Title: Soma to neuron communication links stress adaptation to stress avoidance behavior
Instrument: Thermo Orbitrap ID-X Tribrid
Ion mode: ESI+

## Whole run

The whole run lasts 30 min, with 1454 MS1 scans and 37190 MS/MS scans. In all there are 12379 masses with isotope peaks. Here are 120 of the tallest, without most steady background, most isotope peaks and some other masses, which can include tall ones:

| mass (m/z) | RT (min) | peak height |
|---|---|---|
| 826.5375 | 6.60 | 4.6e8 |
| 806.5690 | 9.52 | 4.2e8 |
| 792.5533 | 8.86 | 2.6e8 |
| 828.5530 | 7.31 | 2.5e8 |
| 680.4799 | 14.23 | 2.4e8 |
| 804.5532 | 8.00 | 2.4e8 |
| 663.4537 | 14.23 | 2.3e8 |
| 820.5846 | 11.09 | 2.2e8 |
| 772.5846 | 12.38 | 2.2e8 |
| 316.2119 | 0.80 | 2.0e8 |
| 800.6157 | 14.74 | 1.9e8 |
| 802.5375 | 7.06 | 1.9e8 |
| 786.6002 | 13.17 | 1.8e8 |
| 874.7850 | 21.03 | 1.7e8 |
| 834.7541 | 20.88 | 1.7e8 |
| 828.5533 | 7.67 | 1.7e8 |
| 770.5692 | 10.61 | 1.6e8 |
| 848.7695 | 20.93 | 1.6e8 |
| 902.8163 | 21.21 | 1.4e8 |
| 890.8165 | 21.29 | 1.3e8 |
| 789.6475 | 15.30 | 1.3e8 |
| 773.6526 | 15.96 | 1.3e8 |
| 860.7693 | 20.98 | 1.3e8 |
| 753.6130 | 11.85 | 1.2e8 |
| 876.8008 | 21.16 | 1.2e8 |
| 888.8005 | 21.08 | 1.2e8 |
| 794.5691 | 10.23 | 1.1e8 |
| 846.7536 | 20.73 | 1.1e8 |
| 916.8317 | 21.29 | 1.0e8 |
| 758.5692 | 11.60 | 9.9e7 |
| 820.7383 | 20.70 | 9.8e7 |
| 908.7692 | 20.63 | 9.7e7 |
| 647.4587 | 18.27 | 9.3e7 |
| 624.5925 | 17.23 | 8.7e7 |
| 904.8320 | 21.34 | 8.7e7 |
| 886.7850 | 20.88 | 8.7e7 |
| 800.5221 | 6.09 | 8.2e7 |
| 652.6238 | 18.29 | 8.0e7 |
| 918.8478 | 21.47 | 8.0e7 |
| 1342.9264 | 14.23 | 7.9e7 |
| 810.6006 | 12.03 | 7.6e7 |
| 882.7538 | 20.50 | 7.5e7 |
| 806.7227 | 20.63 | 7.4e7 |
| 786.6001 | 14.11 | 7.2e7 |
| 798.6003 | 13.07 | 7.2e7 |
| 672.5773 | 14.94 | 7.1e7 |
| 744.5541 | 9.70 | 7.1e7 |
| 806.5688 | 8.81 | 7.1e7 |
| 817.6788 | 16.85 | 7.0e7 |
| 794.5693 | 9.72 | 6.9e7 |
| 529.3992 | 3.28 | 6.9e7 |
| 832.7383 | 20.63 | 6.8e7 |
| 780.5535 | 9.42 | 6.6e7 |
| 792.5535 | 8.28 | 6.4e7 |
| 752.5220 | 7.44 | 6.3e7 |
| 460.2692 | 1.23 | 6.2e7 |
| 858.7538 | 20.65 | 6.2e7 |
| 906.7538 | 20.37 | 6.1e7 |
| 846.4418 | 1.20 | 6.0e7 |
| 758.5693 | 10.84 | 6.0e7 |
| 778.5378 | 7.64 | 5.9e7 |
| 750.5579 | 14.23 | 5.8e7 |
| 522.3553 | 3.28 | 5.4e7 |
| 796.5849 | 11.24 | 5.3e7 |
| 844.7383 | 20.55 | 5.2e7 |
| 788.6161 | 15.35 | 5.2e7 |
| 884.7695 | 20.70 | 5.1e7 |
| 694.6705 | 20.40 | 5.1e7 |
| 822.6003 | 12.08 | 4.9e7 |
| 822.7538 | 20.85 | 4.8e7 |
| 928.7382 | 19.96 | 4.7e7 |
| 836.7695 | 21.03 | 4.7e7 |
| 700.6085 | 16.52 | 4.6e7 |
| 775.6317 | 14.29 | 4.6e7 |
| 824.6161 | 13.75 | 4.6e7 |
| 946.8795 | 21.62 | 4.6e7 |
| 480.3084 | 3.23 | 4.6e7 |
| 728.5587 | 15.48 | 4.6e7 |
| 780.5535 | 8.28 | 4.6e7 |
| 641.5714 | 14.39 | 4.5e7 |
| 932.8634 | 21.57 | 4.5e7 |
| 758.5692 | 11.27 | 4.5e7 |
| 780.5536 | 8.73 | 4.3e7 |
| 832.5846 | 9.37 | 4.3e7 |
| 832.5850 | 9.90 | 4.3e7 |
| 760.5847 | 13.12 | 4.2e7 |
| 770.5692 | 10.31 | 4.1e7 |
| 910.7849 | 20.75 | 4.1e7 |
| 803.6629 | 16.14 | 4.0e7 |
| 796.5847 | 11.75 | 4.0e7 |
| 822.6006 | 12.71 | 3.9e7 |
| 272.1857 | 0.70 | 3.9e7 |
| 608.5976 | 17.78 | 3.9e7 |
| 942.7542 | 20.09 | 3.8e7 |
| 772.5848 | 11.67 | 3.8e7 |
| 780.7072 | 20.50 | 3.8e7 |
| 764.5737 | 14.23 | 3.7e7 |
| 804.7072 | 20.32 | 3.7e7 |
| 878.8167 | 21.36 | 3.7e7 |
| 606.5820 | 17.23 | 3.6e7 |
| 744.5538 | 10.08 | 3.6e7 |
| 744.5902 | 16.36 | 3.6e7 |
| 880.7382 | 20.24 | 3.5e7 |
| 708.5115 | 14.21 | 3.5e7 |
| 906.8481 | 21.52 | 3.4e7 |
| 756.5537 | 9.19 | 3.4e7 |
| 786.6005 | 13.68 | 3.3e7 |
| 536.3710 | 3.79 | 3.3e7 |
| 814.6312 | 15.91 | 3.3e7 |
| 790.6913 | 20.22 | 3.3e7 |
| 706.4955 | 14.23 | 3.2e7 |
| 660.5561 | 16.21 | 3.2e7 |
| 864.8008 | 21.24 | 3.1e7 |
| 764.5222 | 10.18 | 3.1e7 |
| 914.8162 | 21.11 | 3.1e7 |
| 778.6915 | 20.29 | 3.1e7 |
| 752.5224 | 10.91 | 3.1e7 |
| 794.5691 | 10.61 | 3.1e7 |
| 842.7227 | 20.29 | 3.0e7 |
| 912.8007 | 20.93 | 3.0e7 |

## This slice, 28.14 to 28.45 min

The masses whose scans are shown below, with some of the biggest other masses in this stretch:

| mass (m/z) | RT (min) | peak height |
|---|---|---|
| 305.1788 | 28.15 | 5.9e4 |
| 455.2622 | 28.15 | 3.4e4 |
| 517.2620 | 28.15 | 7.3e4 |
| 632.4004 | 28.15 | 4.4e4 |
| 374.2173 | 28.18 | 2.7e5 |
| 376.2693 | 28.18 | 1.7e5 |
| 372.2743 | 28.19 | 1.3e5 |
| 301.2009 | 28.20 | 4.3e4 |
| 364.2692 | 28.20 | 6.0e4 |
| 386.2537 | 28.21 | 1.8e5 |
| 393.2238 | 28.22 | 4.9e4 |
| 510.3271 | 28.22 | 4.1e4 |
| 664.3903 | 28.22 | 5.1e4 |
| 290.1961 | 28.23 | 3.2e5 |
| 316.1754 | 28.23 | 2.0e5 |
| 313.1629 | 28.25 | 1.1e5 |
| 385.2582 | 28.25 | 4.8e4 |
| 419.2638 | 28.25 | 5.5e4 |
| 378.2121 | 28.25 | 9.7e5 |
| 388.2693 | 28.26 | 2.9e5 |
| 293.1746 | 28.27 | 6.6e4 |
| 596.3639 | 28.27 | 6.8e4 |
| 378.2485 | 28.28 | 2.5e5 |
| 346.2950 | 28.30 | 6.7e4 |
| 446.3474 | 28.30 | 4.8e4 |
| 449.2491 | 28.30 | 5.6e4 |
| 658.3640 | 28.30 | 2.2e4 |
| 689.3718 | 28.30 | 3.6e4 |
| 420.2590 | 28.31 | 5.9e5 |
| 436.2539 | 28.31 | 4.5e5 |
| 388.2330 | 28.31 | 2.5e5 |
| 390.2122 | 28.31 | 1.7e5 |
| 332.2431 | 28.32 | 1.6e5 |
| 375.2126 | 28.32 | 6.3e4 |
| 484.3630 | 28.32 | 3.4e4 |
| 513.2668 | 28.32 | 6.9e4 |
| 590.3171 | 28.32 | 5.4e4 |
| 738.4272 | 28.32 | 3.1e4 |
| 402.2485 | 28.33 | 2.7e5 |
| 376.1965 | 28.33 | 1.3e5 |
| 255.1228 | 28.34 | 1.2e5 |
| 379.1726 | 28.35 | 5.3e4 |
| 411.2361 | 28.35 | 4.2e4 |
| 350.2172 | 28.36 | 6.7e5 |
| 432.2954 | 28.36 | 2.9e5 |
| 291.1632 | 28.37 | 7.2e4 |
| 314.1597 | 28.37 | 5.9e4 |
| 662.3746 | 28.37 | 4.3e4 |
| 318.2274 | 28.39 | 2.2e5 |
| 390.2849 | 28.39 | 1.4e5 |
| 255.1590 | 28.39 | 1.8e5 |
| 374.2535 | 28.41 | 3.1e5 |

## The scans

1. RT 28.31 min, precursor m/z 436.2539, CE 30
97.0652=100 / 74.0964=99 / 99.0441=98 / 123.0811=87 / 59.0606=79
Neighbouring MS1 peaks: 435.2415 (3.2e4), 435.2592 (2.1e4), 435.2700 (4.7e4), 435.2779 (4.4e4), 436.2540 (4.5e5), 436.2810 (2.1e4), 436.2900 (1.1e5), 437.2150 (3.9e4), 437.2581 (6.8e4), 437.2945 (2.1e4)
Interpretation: Best ion formula, uncertain: C20H38NO9+. The call may need more than this one scan.
Peak assignments: m/z 97.0652 C6H9O+ | m/z 99.0441 C5H7O2+ | m/z 123.0811 C8H11O+

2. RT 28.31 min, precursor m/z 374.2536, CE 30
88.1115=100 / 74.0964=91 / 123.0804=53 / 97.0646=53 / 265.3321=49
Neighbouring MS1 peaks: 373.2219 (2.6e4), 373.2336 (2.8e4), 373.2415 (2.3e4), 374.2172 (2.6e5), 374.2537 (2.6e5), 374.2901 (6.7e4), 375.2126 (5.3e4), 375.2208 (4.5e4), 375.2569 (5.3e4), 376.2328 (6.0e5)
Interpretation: Best ion formula, uncertain: C19H36NO6+. The spectrum may be mixed.
Peak assignments: m/z 74.0964 C4H12N+ | m/z 88.1115 C5H14N+ | m/z 97.0646 C6H9O+ | m/z 123.0804 C8H11O+

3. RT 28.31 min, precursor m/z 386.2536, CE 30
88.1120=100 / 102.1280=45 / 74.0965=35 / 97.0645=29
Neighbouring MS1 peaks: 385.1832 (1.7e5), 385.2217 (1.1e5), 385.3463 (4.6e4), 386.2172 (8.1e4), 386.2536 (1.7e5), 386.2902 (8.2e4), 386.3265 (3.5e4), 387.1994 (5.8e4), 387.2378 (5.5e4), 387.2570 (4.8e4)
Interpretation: Best ion formula, uncertain: C20H36NO6+. The spectrum may be mixed.
Peak assignments: m/z 74.0965 C4H12N+ | m/z 88.1120 C5H14N+ | m/z 97.0645 C6H9O+ | m/z 102.1280 C6H16N+

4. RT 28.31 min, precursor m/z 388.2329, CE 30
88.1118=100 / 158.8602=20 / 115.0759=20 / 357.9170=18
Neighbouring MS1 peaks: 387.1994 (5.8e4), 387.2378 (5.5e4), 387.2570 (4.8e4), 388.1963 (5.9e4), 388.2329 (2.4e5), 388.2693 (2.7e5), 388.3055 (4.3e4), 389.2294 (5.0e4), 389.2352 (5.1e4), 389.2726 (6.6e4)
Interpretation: Best ion formula, uncertain: C19H34NO7+. The spectrum may be mixed.
Peak assignments: m/z 88.1118 C5H14N+ | m/z 115.0759 C6H11O2+

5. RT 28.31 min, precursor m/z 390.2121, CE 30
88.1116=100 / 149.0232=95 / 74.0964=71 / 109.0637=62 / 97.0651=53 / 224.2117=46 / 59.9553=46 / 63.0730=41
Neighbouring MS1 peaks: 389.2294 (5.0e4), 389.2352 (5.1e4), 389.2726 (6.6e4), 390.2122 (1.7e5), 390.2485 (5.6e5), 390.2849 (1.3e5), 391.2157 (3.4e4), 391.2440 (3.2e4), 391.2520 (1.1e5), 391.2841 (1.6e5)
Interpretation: Best ion formula, uncertain: C18H32NO8+. This scan alone may not settle the call. The spectrum may be mixed.
Peak assignments: m/z 97.0651 C6H9O+ | m/z 109.0637 C7H9O+ | m/z 149.0232 C8H5O3+

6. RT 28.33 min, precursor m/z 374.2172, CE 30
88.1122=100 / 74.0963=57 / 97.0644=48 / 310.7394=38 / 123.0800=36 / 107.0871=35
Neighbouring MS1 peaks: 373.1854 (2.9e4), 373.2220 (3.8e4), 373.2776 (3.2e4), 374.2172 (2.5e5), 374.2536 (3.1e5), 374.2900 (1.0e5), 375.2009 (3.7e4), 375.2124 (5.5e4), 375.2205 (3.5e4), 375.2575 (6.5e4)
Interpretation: Best ion formula, uncertain: C18H32NO7+. This scan alone may not settle the call. The spectrum may be mixed.
Peak assignments: m/z 74.0963 C4H12N+ | m/z 88.1122 C5H14N+ | m/z 97.0644 C6H9O+ | m/z 123.0800 C8H11O+

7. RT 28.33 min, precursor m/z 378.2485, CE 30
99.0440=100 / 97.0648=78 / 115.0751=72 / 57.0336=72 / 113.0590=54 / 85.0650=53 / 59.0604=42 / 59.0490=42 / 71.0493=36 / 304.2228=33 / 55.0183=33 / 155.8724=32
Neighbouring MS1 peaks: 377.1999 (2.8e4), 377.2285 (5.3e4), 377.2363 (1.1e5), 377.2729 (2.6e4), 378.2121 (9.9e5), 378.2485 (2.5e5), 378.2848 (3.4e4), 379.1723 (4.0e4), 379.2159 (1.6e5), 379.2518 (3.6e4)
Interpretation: Best ion formula, uncertain: C18H36NO7+. The spectrum may be mixed.
Peak assignments: m/z 55.0183 C3H3O+ | m/z 57.0336 C3H5O+ | m/z 59.0490 C3H7O+ | m/z 71.0493 C4H7O+ | m/z 85.0650 C5H9O+ | m/z 97.0648 C6H9O+ | m/z 99.0440 C5H7O2+ | m/z 113.0590 C6H9O2+ | m/z 115.0751 C6H11O2+

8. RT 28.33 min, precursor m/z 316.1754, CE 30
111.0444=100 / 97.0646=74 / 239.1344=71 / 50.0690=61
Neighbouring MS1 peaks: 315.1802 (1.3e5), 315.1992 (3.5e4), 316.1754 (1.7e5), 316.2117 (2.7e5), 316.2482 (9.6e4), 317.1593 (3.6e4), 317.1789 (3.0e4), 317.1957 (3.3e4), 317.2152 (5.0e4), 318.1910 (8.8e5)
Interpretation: Best ion formula, uncertain: C15H26NO6+. This scan alone may not settle the call. The spectrum may be mixed.
Peak assignments: m/z 97.0646 C6H9O+ | m/z 111.0444 C6H7O2+

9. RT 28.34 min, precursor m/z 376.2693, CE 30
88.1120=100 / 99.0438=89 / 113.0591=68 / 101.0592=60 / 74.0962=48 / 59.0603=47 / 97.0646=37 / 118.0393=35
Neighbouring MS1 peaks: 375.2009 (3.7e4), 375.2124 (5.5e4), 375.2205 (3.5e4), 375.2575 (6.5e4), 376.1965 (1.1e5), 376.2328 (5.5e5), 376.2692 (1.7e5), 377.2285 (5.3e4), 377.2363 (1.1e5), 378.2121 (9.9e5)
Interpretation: Best ion formula, uncertain: C19H38NO6+. This scan alone may not settle the call. The spectrum may be mixed.
Peak assignments: m/z 74.0962 C4H12N+ | m/z 88.1120 C5H14N+ | m/z 97.0646 C6H9O+ | m/z 99.0438 C5H7O2+ | m/z 101.0592 C5H9O2+ | m/z 113.0591 C6H9O2+

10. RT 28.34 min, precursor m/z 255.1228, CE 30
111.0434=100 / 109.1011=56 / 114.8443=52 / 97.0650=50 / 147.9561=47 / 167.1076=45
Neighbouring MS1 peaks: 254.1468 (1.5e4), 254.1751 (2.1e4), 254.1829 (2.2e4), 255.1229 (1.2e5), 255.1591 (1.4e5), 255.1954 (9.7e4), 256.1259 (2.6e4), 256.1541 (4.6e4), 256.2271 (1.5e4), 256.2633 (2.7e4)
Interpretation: Best ion formula, uncertain: C13H19O5+. This scan alone may not settle the call. The spectrum may be mixed.
Peak assignments: m/z 97.0650 C6H9O+ loss of C7H10O4 | m/z 109.1011 C8H13+ loss of C5H6O5 | m/z 111.0434 C6H7O2+ loss of C7H12O3

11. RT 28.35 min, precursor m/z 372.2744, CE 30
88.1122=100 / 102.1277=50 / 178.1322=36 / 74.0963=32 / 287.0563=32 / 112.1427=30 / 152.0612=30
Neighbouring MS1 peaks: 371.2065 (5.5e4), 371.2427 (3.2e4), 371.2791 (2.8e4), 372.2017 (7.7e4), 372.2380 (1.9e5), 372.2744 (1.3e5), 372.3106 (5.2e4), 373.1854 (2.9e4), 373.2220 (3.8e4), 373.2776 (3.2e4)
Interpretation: Best ion formula, uncertain: C20H38NO5+. The spectrum may be mixed.
Peak assignments: m/z 74.0963 C4H12N+ | m/z 88.1122 C5H14N+ | m/z 102.1277 C6H16N+ | m/z 152.0612 C12H8+•

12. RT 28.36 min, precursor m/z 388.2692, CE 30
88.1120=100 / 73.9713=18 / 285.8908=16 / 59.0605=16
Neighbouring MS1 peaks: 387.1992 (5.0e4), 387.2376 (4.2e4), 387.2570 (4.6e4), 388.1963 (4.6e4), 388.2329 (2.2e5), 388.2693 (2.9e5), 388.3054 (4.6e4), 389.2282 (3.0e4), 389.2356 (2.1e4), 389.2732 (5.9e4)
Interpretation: Best ion formula, uncertain: C20H38NO6+. This scan alone may not settle the call. The spectrum may be mixed.
Peak assignments: m/z 88.1120 C5H14N+

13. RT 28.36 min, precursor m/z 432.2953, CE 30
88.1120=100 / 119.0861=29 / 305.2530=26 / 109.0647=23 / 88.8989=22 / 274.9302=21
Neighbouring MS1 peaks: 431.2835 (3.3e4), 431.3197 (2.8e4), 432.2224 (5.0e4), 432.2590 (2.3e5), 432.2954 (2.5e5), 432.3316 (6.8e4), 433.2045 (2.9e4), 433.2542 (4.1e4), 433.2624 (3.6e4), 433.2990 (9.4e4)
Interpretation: Best ion formula, uncertain: C22H42NO7+. This scan alone may not settle the call. The spectrum may be mixed.
Peak assignments: m/z 88.1120 C5H14N+ | m/z 109.0647 C7H9O+ | m/z 119.0861 C9H11+

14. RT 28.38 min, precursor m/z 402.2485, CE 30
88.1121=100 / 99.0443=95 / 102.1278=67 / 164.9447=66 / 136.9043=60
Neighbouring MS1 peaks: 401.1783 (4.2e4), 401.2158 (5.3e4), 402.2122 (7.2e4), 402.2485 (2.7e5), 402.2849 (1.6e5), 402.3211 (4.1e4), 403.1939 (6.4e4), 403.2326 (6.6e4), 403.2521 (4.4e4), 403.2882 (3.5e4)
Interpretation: Best ion formula, uncertain: C20H36NO7+. This scan alone may not settle the call. The spectrum may be mixed.
Peak assignments: m/z 88.1121 C5H14N+ | m/z 99.0443 C5H7O2+ | m/z 102.1278 C6H16N+

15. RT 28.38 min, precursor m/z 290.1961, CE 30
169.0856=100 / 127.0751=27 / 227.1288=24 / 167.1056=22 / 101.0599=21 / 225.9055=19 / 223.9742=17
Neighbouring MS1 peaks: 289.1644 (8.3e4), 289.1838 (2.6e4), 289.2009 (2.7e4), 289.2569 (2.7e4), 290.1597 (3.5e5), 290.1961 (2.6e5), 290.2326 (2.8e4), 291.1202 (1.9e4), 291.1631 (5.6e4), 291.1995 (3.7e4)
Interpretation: Best ion formula, uncertain: C14H28NO5+. This scan alone may not settle the call. Much of the strong signal is not assigned to this ion. The spectrum may be mixed.

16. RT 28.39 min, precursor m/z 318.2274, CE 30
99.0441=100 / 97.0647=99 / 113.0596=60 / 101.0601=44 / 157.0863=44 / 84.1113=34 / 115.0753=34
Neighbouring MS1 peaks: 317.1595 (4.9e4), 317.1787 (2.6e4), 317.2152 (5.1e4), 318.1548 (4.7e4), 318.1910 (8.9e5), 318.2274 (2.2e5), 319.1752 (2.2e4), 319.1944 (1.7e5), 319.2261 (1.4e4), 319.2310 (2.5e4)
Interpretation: Best ion formula, uncertain: C16H32NO5+. The spectrum may be mixed.
Peak assignments: m/z 97.0647 C6H9O+ | m/z 99.0441 C5H7O2+ | m/z 101.0601 C5H9O2+ | m/z 113.0596 C6H9O2+ | m/z 115.0753 C6H11O2+ | m/z 157.0863 C8H13O3+ loss of C8H19NO2

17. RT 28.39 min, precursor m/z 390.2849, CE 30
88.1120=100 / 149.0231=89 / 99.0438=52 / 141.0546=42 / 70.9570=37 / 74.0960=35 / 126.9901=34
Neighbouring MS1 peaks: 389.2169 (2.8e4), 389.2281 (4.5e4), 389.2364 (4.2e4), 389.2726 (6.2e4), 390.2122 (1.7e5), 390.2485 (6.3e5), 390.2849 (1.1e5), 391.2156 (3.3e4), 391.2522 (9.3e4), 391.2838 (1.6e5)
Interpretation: Best ion formula, uncertain: C20H40NO6+. This scan alone may not settle the call. The spectrum may be mixed.
Peak assignments: m/z 74.0960 C4H12N+ | m/z 88.1120 C5H14N+ | m/z 99.0438 C5H7O2+ | m/z 141.0546 C7H9O3+ | m/z 149.0231 C8H5O3+

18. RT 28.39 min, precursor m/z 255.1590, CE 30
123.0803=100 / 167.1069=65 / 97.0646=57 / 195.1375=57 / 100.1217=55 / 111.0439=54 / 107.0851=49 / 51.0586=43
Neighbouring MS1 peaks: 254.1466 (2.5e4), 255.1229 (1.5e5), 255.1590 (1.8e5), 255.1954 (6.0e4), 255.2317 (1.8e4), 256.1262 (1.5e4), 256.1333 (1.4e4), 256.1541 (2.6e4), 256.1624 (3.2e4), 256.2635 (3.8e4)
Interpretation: Best ion formula, uncertain: C14H23O4+. The spectrum may be mixed.
Ranked candidates for C14H22O4 [M+H]+: 0.16 CC1CC2(C)COCC(C)(CC(C)C(=O)O1)C2=O | 0.11 CCOC1CC2C(=O)CC(C)(C)CC12OC(C)=O | 0.04 COC1=C(C)CC(C)(C)C(OC(=O)C(C)C)C1=O | 0.69 something else
Peak assignments: m/z 97.0646 C6H9O+ loss of C8H14O3 | m/z 107.0851 C8H11+ loss of C6H12O4 | m/z 111.0439 C6H7O2+ loss of C8H16O2 | m/z 123.0803 C8H11O+ loss of C6H12O3 | m/z 167.1069 C10H15O2+ loss of C4H8O2 | m/z 195.1375 C12H19O2+ loss of C2H4O2

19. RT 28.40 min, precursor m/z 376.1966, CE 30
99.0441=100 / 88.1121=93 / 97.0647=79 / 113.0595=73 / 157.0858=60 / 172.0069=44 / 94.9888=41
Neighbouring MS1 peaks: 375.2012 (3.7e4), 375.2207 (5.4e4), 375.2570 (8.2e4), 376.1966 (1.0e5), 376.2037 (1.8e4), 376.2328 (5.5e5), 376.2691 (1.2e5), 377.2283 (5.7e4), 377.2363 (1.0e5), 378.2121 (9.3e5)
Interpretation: Best ion formula, uncertain: C17H30NO8+. The spectrum may be mixed.
Peak assignments: m/z 88.1121 C5H14N+ | m/z 97.0647 C6H9O+ | m/z 99.0441 C5H7O2+ | m/z 113.0595 C6H9O2+ | m/z 157.0858 C8H13O3+

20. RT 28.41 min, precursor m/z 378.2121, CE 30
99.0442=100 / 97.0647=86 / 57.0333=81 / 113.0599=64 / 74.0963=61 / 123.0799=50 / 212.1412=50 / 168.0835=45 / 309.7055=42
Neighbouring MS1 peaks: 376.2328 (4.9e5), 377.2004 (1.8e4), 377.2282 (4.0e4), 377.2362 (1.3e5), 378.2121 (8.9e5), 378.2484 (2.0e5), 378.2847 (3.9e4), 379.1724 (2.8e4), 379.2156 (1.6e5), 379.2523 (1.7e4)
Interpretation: The ion is C17H32NO8+. This scan alone may not settle the call.
Peak assignments: m/z 57.0333 C3H5O+ | m/z 97.0647 C6H9O+ | m/z 99.0442 C5H7O2+ | m/z 113.0599 C6H9O2+ | m/z 123.0799 C8H11O+

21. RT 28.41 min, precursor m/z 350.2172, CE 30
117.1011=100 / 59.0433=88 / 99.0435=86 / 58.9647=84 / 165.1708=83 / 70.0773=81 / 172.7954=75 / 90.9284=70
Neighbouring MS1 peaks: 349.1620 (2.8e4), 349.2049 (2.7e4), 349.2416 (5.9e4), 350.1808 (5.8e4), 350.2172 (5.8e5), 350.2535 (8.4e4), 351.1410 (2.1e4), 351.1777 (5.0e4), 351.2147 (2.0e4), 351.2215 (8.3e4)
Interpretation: Best ion formula, uncertain: C16H32NO7+. This scan alone may not settle the call. Much of the strong signal is not assigned to this ion.

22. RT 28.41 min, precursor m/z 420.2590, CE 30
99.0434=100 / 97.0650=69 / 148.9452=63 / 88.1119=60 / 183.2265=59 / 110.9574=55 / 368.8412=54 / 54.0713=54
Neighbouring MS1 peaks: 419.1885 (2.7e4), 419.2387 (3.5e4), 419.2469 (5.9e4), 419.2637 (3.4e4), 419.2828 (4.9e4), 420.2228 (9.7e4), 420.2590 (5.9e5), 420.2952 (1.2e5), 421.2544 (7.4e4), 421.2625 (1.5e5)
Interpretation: Best ion formula, uncertain: C20H38NO8+. This scan alone may not settle the call. Much of the strong signal is not assigned to this ion.

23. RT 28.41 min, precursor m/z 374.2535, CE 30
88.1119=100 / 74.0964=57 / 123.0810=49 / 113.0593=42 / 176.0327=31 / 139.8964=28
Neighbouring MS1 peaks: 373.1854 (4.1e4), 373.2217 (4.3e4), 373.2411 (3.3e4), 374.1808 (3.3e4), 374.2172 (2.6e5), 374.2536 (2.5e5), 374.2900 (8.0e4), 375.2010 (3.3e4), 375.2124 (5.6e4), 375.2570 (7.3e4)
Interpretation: Best ion formula, uncertain: C19H36NO6+. The spectrum may be mixed.
Peak assignments: m/z 74.0964 C4H12N+ | m/z 88.1119 C5H14N+ | m/z 113.0593 C6H9O2+ | m/z 123.0810 C8H11O+

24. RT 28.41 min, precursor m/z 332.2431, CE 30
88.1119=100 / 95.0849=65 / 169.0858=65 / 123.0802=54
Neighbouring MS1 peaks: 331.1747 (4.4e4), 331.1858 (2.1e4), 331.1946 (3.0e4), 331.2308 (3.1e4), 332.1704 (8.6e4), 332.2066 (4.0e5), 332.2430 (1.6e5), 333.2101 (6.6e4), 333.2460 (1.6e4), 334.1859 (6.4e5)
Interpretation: Best ion formula, uncertain: C17H34NO5+. The spectrum may be mixed.
Peak assignments: m/z 88.1119 C5H14N+ | m/z 95.0849 C7H11+ | m/z 123.0802 C8H11O+ | m/z 169.0858 C9H13O3+

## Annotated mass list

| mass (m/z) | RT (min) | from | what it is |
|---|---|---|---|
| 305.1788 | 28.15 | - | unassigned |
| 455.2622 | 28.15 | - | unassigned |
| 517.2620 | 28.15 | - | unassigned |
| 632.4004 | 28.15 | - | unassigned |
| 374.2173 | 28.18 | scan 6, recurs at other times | tentatively C18H32NO7+ (the spectrum may be mixed) (perhaps background, or a peak's tail) |
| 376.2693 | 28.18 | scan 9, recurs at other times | tentatively C19H38NO6+ (the spectrum may be mixed) (perhaps background, or a peak's tail) |
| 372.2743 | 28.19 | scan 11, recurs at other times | tentatively C20H38NO5+ (the spectrum may be mixed) (perhaps background, or a peak's tail) |
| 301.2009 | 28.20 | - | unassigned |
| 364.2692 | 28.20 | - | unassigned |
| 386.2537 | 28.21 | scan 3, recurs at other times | tentatively C20H36NO6+ (the spectrum may be mixed) (perhaps background, or a peak's tail) |
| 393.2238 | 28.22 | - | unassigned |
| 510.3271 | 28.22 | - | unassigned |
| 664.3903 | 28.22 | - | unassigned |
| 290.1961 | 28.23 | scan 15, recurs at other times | tentatively C14H28NO5+ (the spectrum may be mixed) (perhaps background, or a peak's tail) |
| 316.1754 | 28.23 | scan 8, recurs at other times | tentatively C15H26NO6+ (the spectrum may be mixed) (perhaps background, or a peak's tail) |
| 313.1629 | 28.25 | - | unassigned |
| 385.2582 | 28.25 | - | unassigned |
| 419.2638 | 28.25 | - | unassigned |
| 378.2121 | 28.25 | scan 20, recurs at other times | probably C17H32NO8+ (perhaps background, or a peak's tail) |
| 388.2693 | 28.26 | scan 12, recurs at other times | tentatively C20H38NO6+ (the spectrum may be mixed) (perhaps background, or a peak's tail) |
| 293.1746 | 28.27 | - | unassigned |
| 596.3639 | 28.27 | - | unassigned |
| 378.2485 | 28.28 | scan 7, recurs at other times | tentatively C18H36NO7+ (the spectrum may be mixed) (perhaps background, or a peak's tail) |
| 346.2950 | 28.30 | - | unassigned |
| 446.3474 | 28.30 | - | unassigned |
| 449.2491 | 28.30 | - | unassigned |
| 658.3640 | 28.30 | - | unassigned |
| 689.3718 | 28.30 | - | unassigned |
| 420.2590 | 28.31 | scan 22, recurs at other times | tentatively C20H38NO8+ (the spectrum may be mixed) (perhaps background, or a peak's tail) |
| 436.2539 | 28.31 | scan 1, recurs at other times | tentatively C20H38NO9+ (perhaps background, or a peak's tail) |
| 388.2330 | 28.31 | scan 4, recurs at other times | tentatively C19H34NO7+ (the spectrum may be mixed) (perhaps background, or a peak's tail) |
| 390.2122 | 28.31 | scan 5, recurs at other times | tentatively C18H32NO8+ (the spectrum may be mixed) (perhaps background, or a peak's tail) |
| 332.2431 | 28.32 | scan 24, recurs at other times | tentatively C17H34NO5+ (the spectrum may be mixed) (perhaps background, or a peak's tail) |
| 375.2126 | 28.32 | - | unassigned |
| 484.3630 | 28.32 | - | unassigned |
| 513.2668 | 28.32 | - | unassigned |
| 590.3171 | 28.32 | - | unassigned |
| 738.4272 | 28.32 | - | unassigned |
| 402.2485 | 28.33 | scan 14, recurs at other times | tentatively C20H36NO7+ (the spectrum may be mixed) (perhaps background, or a peak's tail) |
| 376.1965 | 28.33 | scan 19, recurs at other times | tentatively C17H30NO8+ (the spectrum may be mixed) (perhaps background, or a peak's tail) |
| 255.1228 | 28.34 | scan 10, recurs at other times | tentatively C13H19O5+ (the spectrum may be mixed) (perhaps background, or a peak's tail) |
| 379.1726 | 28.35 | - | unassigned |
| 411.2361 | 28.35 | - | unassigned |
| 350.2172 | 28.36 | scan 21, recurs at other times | tentatively C16H32NO7+ (the spectrum may be mixed) (perhaps background, or a peak's tail) |
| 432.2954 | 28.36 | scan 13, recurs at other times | tentatively C22H42NO7+ (the spectrum may be mixed) (perhaps background, or a peak's tail) |
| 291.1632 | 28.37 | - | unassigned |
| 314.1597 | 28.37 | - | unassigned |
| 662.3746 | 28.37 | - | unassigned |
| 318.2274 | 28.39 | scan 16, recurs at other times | tentatively C16H32NO5+ (the spectrum may be mixed) (perhaps background, or a peak's tail) |
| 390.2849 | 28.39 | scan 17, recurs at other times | tentatively C20H40NO6+ (the spectrum may be mixed) (perhaps background, or a peak's tail) |
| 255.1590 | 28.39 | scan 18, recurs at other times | tentatively C14H23O4+ (the spectrum may be mixed) (perhaps background, or a peak's tail) |
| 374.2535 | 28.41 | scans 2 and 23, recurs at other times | tentatively C19H36NO6+ (the spectrum may be mixed) (perhaps background, or a peak's tail) |